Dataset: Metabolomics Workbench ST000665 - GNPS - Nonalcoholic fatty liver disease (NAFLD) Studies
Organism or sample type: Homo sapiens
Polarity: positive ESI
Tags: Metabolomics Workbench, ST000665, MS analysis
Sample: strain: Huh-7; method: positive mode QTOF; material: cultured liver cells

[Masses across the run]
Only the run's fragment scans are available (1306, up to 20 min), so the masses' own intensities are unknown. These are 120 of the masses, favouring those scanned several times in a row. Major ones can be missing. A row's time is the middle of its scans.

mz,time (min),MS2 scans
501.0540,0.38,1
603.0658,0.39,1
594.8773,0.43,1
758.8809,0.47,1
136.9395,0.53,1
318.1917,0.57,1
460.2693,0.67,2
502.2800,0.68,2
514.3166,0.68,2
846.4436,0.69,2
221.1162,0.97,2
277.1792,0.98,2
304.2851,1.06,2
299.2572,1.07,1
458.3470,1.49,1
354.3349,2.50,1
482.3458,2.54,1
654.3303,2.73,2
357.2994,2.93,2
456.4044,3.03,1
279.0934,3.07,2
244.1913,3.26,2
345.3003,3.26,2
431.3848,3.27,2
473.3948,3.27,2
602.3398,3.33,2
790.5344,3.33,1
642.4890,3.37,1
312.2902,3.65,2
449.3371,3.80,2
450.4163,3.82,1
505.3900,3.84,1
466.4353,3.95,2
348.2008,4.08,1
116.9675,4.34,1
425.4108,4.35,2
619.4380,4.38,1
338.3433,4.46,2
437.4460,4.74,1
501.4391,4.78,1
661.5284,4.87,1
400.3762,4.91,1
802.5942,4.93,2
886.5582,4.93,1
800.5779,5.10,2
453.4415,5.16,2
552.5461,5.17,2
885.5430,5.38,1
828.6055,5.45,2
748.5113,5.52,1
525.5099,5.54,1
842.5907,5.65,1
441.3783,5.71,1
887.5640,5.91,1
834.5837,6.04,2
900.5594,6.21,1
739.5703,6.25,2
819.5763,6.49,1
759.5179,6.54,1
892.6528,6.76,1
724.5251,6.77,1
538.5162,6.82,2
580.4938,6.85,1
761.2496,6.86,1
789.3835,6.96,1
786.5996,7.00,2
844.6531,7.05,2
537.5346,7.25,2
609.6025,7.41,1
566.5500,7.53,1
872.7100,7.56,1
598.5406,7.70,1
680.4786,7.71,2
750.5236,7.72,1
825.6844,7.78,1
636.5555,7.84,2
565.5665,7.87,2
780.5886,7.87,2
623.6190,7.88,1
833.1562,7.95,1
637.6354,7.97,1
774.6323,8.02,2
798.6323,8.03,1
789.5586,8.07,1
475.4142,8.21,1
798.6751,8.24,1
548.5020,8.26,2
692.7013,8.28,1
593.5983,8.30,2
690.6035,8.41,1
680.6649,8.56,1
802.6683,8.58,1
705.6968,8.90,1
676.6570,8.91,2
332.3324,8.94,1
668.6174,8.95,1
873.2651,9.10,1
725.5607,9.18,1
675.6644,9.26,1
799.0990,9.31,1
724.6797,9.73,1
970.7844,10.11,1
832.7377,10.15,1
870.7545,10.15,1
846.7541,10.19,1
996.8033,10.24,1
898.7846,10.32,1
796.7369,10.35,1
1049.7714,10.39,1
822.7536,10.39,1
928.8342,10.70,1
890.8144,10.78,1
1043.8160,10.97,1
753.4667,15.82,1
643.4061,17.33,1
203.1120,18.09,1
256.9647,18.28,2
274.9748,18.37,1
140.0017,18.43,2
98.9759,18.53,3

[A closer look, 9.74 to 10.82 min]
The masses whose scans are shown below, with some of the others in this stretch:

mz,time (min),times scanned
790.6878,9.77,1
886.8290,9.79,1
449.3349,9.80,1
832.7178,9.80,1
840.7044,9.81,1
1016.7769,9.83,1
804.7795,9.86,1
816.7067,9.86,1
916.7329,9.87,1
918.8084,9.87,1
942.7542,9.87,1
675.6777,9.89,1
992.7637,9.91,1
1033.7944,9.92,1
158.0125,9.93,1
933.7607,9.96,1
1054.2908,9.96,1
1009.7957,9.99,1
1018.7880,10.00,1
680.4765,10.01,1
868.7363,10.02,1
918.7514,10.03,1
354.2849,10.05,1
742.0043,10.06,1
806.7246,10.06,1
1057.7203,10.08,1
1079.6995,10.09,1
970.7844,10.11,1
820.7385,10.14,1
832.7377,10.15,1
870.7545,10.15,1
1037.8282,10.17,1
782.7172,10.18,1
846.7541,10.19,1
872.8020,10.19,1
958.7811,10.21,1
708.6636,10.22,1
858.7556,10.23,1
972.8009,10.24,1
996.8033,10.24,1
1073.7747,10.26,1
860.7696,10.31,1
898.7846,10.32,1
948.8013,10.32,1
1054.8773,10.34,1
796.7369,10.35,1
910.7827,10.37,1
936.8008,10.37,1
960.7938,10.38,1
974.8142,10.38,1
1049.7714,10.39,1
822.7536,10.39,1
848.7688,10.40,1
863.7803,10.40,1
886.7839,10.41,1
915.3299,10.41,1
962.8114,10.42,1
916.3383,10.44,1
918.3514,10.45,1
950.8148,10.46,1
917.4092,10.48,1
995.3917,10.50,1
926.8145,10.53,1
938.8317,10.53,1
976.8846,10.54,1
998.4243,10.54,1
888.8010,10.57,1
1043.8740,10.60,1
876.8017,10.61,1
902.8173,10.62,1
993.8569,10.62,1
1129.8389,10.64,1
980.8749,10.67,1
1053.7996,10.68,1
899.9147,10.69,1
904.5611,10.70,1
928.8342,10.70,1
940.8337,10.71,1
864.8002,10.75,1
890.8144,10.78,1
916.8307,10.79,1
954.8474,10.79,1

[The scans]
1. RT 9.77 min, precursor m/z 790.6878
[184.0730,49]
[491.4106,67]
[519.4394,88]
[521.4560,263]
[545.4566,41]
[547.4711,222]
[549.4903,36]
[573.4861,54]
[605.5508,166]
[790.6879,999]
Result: Level 3: TG 46:3 | C49H88O6 | [M+NH4]+.
Assigned peaks: 790.6879: C49H92NO6+ (precursor); 605.5508: C39H73O4+; 573.4861: C37H65O4+; 549.4903: C35H65O4+; 547.4711: C35H63O4+; 545.4566: C35H61O4+; 521.4560: C33H61O4+; 519.4394: C33H59O4+; 491.4106: C31H55O4+

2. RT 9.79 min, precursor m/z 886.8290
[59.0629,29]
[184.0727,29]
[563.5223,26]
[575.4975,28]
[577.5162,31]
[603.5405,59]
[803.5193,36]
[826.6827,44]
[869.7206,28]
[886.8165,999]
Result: No annotation.

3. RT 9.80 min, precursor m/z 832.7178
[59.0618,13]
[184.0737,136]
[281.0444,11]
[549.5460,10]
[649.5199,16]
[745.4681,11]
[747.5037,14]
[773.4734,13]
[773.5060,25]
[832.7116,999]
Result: ether phosphatidylcholine; PC O-40:0; C48H98NO7P; [M+H]+.
Assigned peaks: 832.7116: C48H99NO7P+ (precursor); 649.5199: C36H74O7P+; 184.0737: C5H15NO4P+

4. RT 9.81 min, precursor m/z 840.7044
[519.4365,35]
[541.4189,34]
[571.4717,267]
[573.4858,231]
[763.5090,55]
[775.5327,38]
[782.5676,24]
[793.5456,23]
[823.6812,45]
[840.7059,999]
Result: [M+NH4]+ of TG 50:6, C53H90O6 (rule-based lipid annotation).
Assigned peaks: 840.7059: C53H94NO6+ (precursor); 823.6812: C53H91O6+; 573.4858: C37H65O4+; 571.4717: C37H63O4+

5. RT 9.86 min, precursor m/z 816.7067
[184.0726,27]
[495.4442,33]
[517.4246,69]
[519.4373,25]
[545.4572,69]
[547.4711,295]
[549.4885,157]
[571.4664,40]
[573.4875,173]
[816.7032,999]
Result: Level 3: TG 48:4 | C51H90O6 | [M+NH4]+.
Assigned peaks: 816.7032: C51H94NO6+ (precursor); 573.4875: C37H65O4+; 549.4885: C35H65O4+; 547.4711: C35H63O4+; 545.4572: C35H61O4+; 517.4246: C33H57O4+

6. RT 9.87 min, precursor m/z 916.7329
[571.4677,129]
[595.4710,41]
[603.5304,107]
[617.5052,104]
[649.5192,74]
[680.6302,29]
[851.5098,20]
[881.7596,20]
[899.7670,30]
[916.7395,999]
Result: Best ion formula, uncertain: C59H98NO6+. This scan alone may not settle the call.

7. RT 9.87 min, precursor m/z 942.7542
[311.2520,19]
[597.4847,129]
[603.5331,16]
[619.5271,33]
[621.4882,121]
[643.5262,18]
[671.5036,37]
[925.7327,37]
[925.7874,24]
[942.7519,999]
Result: Lipid: TG 58:11 (C61H96O6, [M+NH4]+).
Assigned peaks: 942.7519: C61H100NO6+ (precursor); 925.7327: C61H97O6+; 671.5036: C45H67O4+; 643.5262: C41H71O5+; 621.4882: C41H65O4+; 603.5331: C39H71O4+; 597.4847: C39H65O4+

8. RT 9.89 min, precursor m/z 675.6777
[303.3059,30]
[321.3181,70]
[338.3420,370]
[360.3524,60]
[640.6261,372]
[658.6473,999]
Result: Candidate ion formulas, none certain: C44H87N2O2+ 0.89. Assuming C44H87N2O2+: assigned product ions: 658.6473 C44H84NO2+, 338.3420 C22H44NO+.

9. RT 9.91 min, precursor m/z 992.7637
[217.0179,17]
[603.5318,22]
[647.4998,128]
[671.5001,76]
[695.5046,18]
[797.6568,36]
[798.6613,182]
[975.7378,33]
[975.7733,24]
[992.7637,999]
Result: The ion is best explained as C65H102NO6+.
Assigned peaks: 992.7637: C65H102NO6+ (precursor); 975.7733: C65H101NO5+•; 797.6568: C58H85O+; 695.5046: C47H67O4+; 671.5001: C45H67O4+; 603.5318: C39H71O4+

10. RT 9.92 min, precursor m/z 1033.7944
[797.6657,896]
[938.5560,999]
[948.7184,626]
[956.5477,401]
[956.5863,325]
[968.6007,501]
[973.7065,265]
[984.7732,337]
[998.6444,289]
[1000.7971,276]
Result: Best ion formula, uncertain: C67H105N2O6+. This ion alone may not settle the call.

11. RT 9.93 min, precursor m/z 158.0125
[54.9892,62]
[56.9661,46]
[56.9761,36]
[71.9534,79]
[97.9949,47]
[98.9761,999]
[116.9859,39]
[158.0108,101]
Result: Reads as inorganic or metal-containing ion.

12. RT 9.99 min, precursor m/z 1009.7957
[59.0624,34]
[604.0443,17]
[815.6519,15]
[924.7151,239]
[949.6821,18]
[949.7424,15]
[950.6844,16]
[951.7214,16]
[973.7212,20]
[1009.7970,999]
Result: Best ion formula, uncertain: C65H105N2O6+. This ion alone may not settle the call.
Assigned peaks: 1009.7970: C65H105N2O6+ (precursor); 951.7214: C61H95N2O6+; 949.7424: C62H97N2O5+; 924.7151: C60H94NO6+; 815.6519: C54H87O5+

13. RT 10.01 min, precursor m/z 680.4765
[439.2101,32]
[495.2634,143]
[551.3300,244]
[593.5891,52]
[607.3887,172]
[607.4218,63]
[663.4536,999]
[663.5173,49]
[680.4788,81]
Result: Likely Tris(2,4-di-tert-butylphenyl)phosphate, CC(C)(C)c1ccc(OP(=O)(Oc2ccc(C(C)(C)C)cc2C(C)(C)C)Oc2ccc(C(C)(C)C)cc2C(C)(C)C)c(C(C)(C)C)c1 or a close isomer (C42H63O4P, [M+NH4]+). Class: Organic phosphoric acids and derivatives.
Assigned peaks: 680.4788: C42H67NO4P+ (precursor); 663.4536: C42H64O4P+; 607.3887: C38H56O4P+; 551.3300: C34H48O4P+; 495.2634: C30H40O4P+
Ranked candidates for C42H63O4P [M+NH4]+: Tris(2,4-di-tert-butylphenyl)phosphate, CC(C)(C)c1ccc(OP(=O)(Oc2ccc(C(C)(C)C)cc2C(C)(C)C)Oc2ccc(C(C)(C)C)cc2C(C)(C)C)c(C(C)(C)C)c1, p=0.36; tris(3,5-ditert-butylphenyl) phosphate, CC(C)(C)c1cc(OP(=O)(Oc2cc(C(C)(C)C)cc(C(C)(C)C)c2)Oc2cc(C(C)(C)C)cc(C(C)(C)C)c2)cc(C(C)(C)C)c1, p=0.04; other, p=0.60

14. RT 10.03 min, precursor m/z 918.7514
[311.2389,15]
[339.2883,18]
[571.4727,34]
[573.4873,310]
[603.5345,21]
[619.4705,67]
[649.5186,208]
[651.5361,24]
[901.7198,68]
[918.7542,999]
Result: Ion formula C59H100NO6+; adduct and structure open. Class: Glycerolipids.
Assigned peaks: 918.7542: C59H100NO6+ (precursor); 651.5361: C43H71O4+; 649.5186: C43H69O4+; 619.4705: C41H63O4+; 603.5345: C39H71O4+; 573.4873: C37H65O4+; 571.4727: C37H63O4+; 339.2883: C21H39O3+; 311.2389: C22H31O+

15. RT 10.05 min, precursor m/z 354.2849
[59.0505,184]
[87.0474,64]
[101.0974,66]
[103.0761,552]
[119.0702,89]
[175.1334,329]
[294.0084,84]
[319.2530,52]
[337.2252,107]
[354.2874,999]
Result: Low-mass fragments fit 119.0702 C5H11O3+, 103.0761 C5H11O2+, 101.0974 C6H13O+.

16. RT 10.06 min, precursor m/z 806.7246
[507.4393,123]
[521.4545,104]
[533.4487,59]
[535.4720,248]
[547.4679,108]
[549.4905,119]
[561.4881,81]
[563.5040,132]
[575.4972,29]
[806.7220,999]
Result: Ion formula C50H96NO6+; adduct and structure open.
Assigned peaks: 806.7220: C50H96NO6+ (precursor); 563.5040: C36H67O4+; 561.4881: C36H65O4+; 549.4905: C35H65O4+; 535.4720: C34H63O4+; 533.4487: C33H59NO4+•; 521.4545: C33H61O4+; 507.4393: C32H59O4+

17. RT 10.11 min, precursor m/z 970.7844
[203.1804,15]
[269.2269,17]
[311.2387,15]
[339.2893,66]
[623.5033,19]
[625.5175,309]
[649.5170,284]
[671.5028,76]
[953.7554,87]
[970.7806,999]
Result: [M+NH4]+ of TG 60:11, C63H100O6 (rule-based lipid annotation). Only the total of carbons and double bonds is known.
Assigned peaks: 970.7806: C63H104NO6+ (precursor); 953.7554: C63H101O6+; 671.5028: C45H67O4+; 649.5170: C43H69O4+; 625.5175: C41H69O4+; 623.5033: C41H67O4+; 339.2893: C21H39O3+; 311.2387: C22H31O+; 269.2269: C20H29+; 203.1804: C15H23+

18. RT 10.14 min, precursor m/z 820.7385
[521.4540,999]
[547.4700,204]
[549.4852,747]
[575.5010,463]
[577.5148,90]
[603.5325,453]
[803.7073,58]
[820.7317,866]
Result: triacylglycerol; TG 48:2; C51H94O6; [M+NH4]+. Sum composition; the individual chains are not resolved.
Assigned peaks: 820.7317: C51H98NO6+ (precursor); 603.5325: C39H71O4+; 575.5010: C37H67O4+; 549.4852: C35H65O4+; 547.4700: C35H63O4+; 521.4540: C33H61O4+

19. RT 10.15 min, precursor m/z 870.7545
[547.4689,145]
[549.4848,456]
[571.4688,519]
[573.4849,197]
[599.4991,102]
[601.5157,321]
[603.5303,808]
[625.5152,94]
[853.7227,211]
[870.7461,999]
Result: Formula only (level 4): ion C55H100NO6+; adduct uncertain.
Assigned peaks: 870.7461: C55H100NO6+ (precursor); 573.4849: C37H65O4+

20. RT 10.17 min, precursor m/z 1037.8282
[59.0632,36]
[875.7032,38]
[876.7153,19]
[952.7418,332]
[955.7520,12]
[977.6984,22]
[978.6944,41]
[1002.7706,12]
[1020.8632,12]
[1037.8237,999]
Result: Ion formula C67H109N2O6+; adduct and structure open. This ion alone may not settle the call.
Assigned peaks: 1037.8237: C67H109N2O6+ (precursor); 952.7418: C62H98NO6+

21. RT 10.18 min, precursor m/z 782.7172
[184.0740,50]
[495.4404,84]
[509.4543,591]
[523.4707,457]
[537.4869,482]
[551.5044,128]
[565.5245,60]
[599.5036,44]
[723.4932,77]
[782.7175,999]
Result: Lipid TG 45:0 (C48H92O6, [M+NH4]+), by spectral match. Sum composition; the individual chains are not resolved.
Assigned peaks: 782.7175: C48H96NO6+ (precursor); 551.5044: C35H67O4+; 537.4869: C34H65O4+; 523.4707: C33H63O4+; 509.4543: C32H61O4+; 495.4404: C31H59O4+

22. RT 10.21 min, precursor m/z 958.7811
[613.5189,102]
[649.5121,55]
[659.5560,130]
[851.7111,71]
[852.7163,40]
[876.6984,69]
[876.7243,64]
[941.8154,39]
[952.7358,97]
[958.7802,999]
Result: Best ion formula, uncertain: C62H104NO6+. Class: Glycerolipids.
Assigned peaks: 958.7802: C62H104NO6+ (precursor); 876.7243: C60H94NO3+; 876.6984: C60H92O4+•; 852.7163: C55H96O6+•; 851.7111: C55H95O6+; 649.5121: C42H67NO4+•; 613.5189: C40H69O4+

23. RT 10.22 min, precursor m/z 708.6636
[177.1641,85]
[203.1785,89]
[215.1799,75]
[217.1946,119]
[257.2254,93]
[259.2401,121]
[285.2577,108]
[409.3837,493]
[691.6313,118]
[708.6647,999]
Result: Ion C48H86NO2+, likely [M+NH4]+ of C48H82O2; structure open.
Assigned peaks: 708.6647: C48H86NO2+ (precursor); 409.3837: C30H49+; 285.2577: C21H33+; 257.2254: C19H29+; 217.1946: C16H25+; 215.1799: C16H23+; 203.1785: C15H23+; 177.1641: C13H21+

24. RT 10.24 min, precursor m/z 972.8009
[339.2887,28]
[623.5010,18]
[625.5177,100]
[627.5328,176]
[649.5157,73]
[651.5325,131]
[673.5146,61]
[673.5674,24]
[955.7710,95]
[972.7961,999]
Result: [M+NH4]+ of TG 60:10, C63H102O6 (rule-based lipid annotation).
Assigned peaks: 972.7961: C63H106NO6+ (precursor); 955.7710: C63H103O6+; 673.5674: C42H75NO5+•; 651.5325: C43H71O4+; 649.5157: C43H69O4+; 627.5328: C41H71O4+; 625.5177: C41H69O4+; 623.5010: C41H67O4+; 339.2887: C21H39O3+

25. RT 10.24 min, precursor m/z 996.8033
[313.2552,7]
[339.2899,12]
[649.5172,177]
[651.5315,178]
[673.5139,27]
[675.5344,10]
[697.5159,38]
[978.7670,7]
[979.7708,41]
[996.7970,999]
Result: Lipid: TG 62:12 (C65H102O6, [M+NH4]+).
Assigned peaks: 996.7970: C65H106NO6+ (precursor); 979.7708: C65H103O6+; 697.5159: C47H69O4+; 675.5344: C45H71O4+; 651.5315: C43H71O4+; 649.5172: C43H69O4+; 339.2899: C21H39O3+; 313.2552: C22H33O+

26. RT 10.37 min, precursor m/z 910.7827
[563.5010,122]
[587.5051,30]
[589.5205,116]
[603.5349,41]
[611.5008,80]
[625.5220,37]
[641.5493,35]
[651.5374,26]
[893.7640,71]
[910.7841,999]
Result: Level 3: TG 55:6 | C58H100O6 | [M+NH4]+.
Assigned peaks: 910.7841: C58H104NO6+ (precursor); 893.7640: C58H101O6+; 651.5374: C43H71O4+; 641.5493: C42H73O4+; 625.5220: C41H69O4+; 611.5008: C40H67O4+; 603.5349: C39H71O4+; 589.5205: C38H69O4+; 587.5051: C38H67O4+; 563.5010: C36H67O4+

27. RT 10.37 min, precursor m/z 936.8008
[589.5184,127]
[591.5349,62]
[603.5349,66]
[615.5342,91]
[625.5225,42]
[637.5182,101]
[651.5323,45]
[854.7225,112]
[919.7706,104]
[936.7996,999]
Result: Ion formula C60H106NO6+; adduct and structure open. Class: Glycerolipids.
Assigned peaks: 936.7996: C60H106NO6+ (precursor); 919.7706: C60H103O6+; 854.7225: C54H96NO6+; 651.5323: C43H71O4+; 637.5182: C42H69O4+; 625.5225: C41H69O4+; 615.5342: C40H71O4+; 603.5349: C39H71O4+; 591.5349: C38H71O4+; 589.5184: C38H69O4+

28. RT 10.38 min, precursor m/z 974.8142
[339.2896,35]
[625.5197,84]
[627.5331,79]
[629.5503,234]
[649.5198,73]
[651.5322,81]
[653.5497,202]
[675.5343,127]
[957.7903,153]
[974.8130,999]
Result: Lipid: TG 60:9 (C63H104O6, [M+NH4]+).
Assigned peaks: 974.8130: C63H108NO6+ (precursor); 957.7903: C63H105O6+; 675.5343: C45H71O4+; 653.5497: C43H73O4+; 651.5322: C43H71O4+; 649.5198: C43H69O4+; 629.5503: C41H73O4+; 627.5331: C41H71O4+; 625.5197: C41H69O4+; 339.2896: C21H39O3+

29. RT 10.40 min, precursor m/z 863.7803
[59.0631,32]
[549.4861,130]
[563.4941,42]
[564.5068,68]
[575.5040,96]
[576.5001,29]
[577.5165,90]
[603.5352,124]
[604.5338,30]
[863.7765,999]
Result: Ion formula C53H103N2O6+; adduct and structure open. This ion alone may not settle the call.
Assigned peaks: 863.7765: C53H103N2O6+ (precursor); 604.5338: C38H70NO4+; 576.5001: C36H66NO4+; 563.4941: C35H65NO4+•

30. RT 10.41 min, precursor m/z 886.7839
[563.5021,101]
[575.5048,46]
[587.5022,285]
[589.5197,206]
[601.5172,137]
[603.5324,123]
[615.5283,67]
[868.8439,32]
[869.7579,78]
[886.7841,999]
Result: [M+NH4]+ of TG 53:4, C56H100O6 (rule-based lipid annotation).
Assigned peaks: 886.7841: C56H104NO6+ (precursor); 869.7579: C56H101O6+; 603.5324: C39H71O4+; 601.5172: C39H69O4+; 589.5197: C38H69O4+; 587.5022: C38H67O4+; 575.5048: C37H67O4+; 563.5021: C36H67O4+

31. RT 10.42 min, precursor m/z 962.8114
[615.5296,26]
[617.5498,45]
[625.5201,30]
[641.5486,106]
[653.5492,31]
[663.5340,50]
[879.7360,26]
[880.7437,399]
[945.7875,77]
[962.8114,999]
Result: Ion formula C62H108NO6+; adduct and structure open. Class: Glycerolipids.
Assigned peaks: 962.8114: C62H108NO6+ (precursor); 945.7875: C62H105O6+; 880.7437: C56H98NO6+; 663.5340: C44H71O4+; 653.5492: C43H73O4+; 641.5486: C42H73O4+; 625.5201: C41H69O4+; 617.5498: C40H73O4+

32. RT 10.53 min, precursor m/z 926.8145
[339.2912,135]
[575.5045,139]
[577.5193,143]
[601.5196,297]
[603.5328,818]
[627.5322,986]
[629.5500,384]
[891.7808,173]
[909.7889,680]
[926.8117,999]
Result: Level 3: TG 56:5 | C59H104O6 | [M+NH4]+.
Assigned peaks: 926.8117: C59H108NO6+ (precursor); 909.7889: C59H105O6+; 891.7808: C59H103O5+; 629.5500: C41H73O4+; 627.5322: C41H71O4+; 603.5328: C39H71O4+; 601.5196: C39H69O4+; 577.5193: C37H69O4+; 575.5045: C37H67O4+; 339.2912: C21H39O3+

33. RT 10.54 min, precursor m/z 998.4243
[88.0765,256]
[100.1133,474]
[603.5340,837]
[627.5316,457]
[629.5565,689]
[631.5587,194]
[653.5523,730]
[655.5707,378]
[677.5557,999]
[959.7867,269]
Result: Low-mass fragments fit 100.1133 C6H14N+, 88.0765 C4H10NO+.

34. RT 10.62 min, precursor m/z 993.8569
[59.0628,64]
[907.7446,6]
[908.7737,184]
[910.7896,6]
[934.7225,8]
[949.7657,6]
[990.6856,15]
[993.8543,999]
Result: Best ion formula, uncertain: C63H113N2O6+. This ion alone may not settle the call.
Assigned peaks: 993.8543: C63H113N2O6+ (precursor); 908.7737: C58H102NO6+

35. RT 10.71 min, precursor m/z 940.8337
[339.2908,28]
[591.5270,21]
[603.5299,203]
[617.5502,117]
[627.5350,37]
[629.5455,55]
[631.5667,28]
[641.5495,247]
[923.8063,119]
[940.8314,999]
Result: triacylglycerol; TG 57:5; C60H106O6; [M+NH4]+.
Assigned peaks: 940.8314: C60H110NO6+ (precursor); 923.8063: C60H107O6+; 641.5495: C42H73O4+; 631.5667: C41H75O4+; 627.5350: C41H71O4+; 617.5502: C40H73O4+; 339.2908: C21H39O3+

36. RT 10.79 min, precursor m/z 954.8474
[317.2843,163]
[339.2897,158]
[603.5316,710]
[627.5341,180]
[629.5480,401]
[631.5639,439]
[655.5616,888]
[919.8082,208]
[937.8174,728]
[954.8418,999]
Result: [M+NH4]+ of TG 58:5, C61H108O6 (rule-based lipid annotation).
Assigned peaks: 954.8418: C61H112NO6+ (precursor); 937.8174: C61H109O6+; 919.8082: C61H107O5+; 631.5639: C41H75O4+; 629.5480: C41H73O4+; 627.5341: C41H71O4+; 603.5316: C39H71O4+; 339.2897: C21H39O3+; 317.2843: C22H37O+

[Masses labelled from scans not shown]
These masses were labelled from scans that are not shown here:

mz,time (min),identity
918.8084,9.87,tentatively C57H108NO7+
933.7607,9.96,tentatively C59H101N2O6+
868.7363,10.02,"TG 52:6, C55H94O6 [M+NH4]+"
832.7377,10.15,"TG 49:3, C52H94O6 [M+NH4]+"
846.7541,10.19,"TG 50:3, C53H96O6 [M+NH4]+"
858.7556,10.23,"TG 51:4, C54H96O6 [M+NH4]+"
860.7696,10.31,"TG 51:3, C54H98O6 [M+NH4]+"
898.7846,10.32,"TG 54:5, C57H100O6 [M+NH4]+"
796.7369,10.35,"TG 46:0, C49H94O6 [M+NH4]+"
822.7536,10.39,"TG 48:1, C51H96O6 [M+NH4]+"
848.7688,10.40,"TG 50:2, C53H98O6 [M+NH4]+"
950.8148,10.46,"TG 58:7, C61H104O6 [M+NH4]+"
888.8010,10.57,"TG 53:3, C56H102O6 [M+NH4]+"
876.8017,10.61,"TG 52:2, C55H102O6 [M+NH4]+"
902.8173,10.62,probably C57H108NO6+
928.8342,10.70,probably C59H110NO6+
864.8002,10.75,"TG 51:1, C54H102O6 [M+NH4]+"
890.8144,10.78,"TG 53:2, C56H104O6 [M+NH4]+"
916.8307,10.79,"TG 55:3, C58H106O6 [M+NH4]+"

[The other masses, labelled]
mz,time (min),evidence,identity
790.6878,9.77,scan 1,"TG 46:3, C49H88O6 [M+NH4]+"
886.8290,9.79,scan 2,unknown
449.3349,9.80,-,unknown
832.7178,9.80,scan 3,"PC O-40:0, C48H98NO7P [M+H]+"
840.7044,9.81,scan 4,"TG 50:6, C53H90O6 [M+NH4]+"
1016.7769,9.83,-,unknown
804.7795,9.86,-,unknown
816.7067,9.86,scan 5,"TG 48:4, C51H90O6 [M+NH4]+"
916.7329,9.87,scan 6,tentatively C59H98NO6+
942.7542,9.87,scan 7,"TG 58:11, C61H96O6 [M+NH4]+"
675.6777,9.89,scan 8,unknown
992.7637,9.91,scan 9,C65H102NO6+
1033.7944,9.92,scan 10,tentatively C67H105N2O6+
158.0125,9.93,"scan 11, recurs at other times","probably an inorganic or metal-containing ion (perhaps background, or a peak's tail)"
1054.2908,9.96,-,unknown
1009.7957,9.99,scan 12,tentatively C65H105N2O6+
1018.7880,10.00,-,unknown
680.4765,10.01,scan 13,"likely Tris(2,4-di-tert-butylphenyl)phosphate or an isomer, C42H63O4P [M+NH4]+, usually a lab contaminant"
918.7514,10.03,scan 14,C59H100NO6+
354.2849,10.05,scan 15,unknown
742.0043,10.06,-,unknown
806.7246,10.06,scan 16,C50H96NO6+
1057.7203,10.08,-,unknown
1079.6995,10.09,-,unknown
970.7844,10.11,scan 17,"TG 60:11, C63H100O6 [M+NH4]+"
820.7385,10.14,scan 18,"TG 48:2, C51H94O6 [M+NH4]+"
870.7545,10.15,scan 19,C55H100NO6+
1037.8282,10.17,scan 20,probably C67H109N2O6+
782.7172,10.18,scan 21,"putatively TG 45:0, C48H92O6 [M+NH4]+"
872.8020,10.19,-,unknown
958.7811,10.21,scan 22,tentatively C62H104NO6+
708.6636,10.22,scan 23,probably C48H82O2 [M+NH4]+
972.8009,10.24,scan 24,"TG 60:10, C63H102O6 [M+NH4]+"
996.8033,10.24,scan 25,"TG 62:12, C65H102O6 [M+NH4]+"
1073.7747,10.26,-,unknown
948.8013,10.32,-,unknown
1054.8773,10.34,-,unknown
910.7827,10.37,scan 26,"TG 55:6, C58H100O6 [M+NH4]+"
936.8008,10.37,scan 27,C60H106NO6+
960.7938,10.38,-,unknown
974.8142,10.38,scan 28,"TG 60:9, C63H104O6 [M+NH4]+"
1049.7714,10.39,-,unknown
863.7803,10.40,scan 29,probably C53H103N2O6+
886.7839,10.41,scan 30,"TG 53:4, C56H100O6 [M+NH4]+"
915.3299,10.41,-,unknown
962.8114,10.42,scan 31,C62H108NO6+
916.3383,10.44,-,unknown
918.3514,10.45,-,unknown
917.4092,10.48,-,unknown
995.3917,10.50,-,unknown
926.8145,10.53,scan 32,"TG 56:5, C59H104O6 [M+NH4]+"
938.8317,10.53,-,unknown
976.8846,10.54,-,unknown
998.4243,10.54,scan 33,unknown
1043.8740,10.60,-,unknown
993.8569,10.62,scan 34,tentatively C63H113N2O6+
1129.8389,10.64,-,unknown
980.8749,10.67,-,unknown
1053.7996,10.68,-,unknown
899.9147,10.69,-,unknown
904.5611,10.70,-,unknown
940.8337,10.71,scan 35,"TG 57:5, C60H106O6 [M+NH4]+"
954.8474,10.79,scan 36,"TG 58:5, C61H108O6 [M+NH4]+"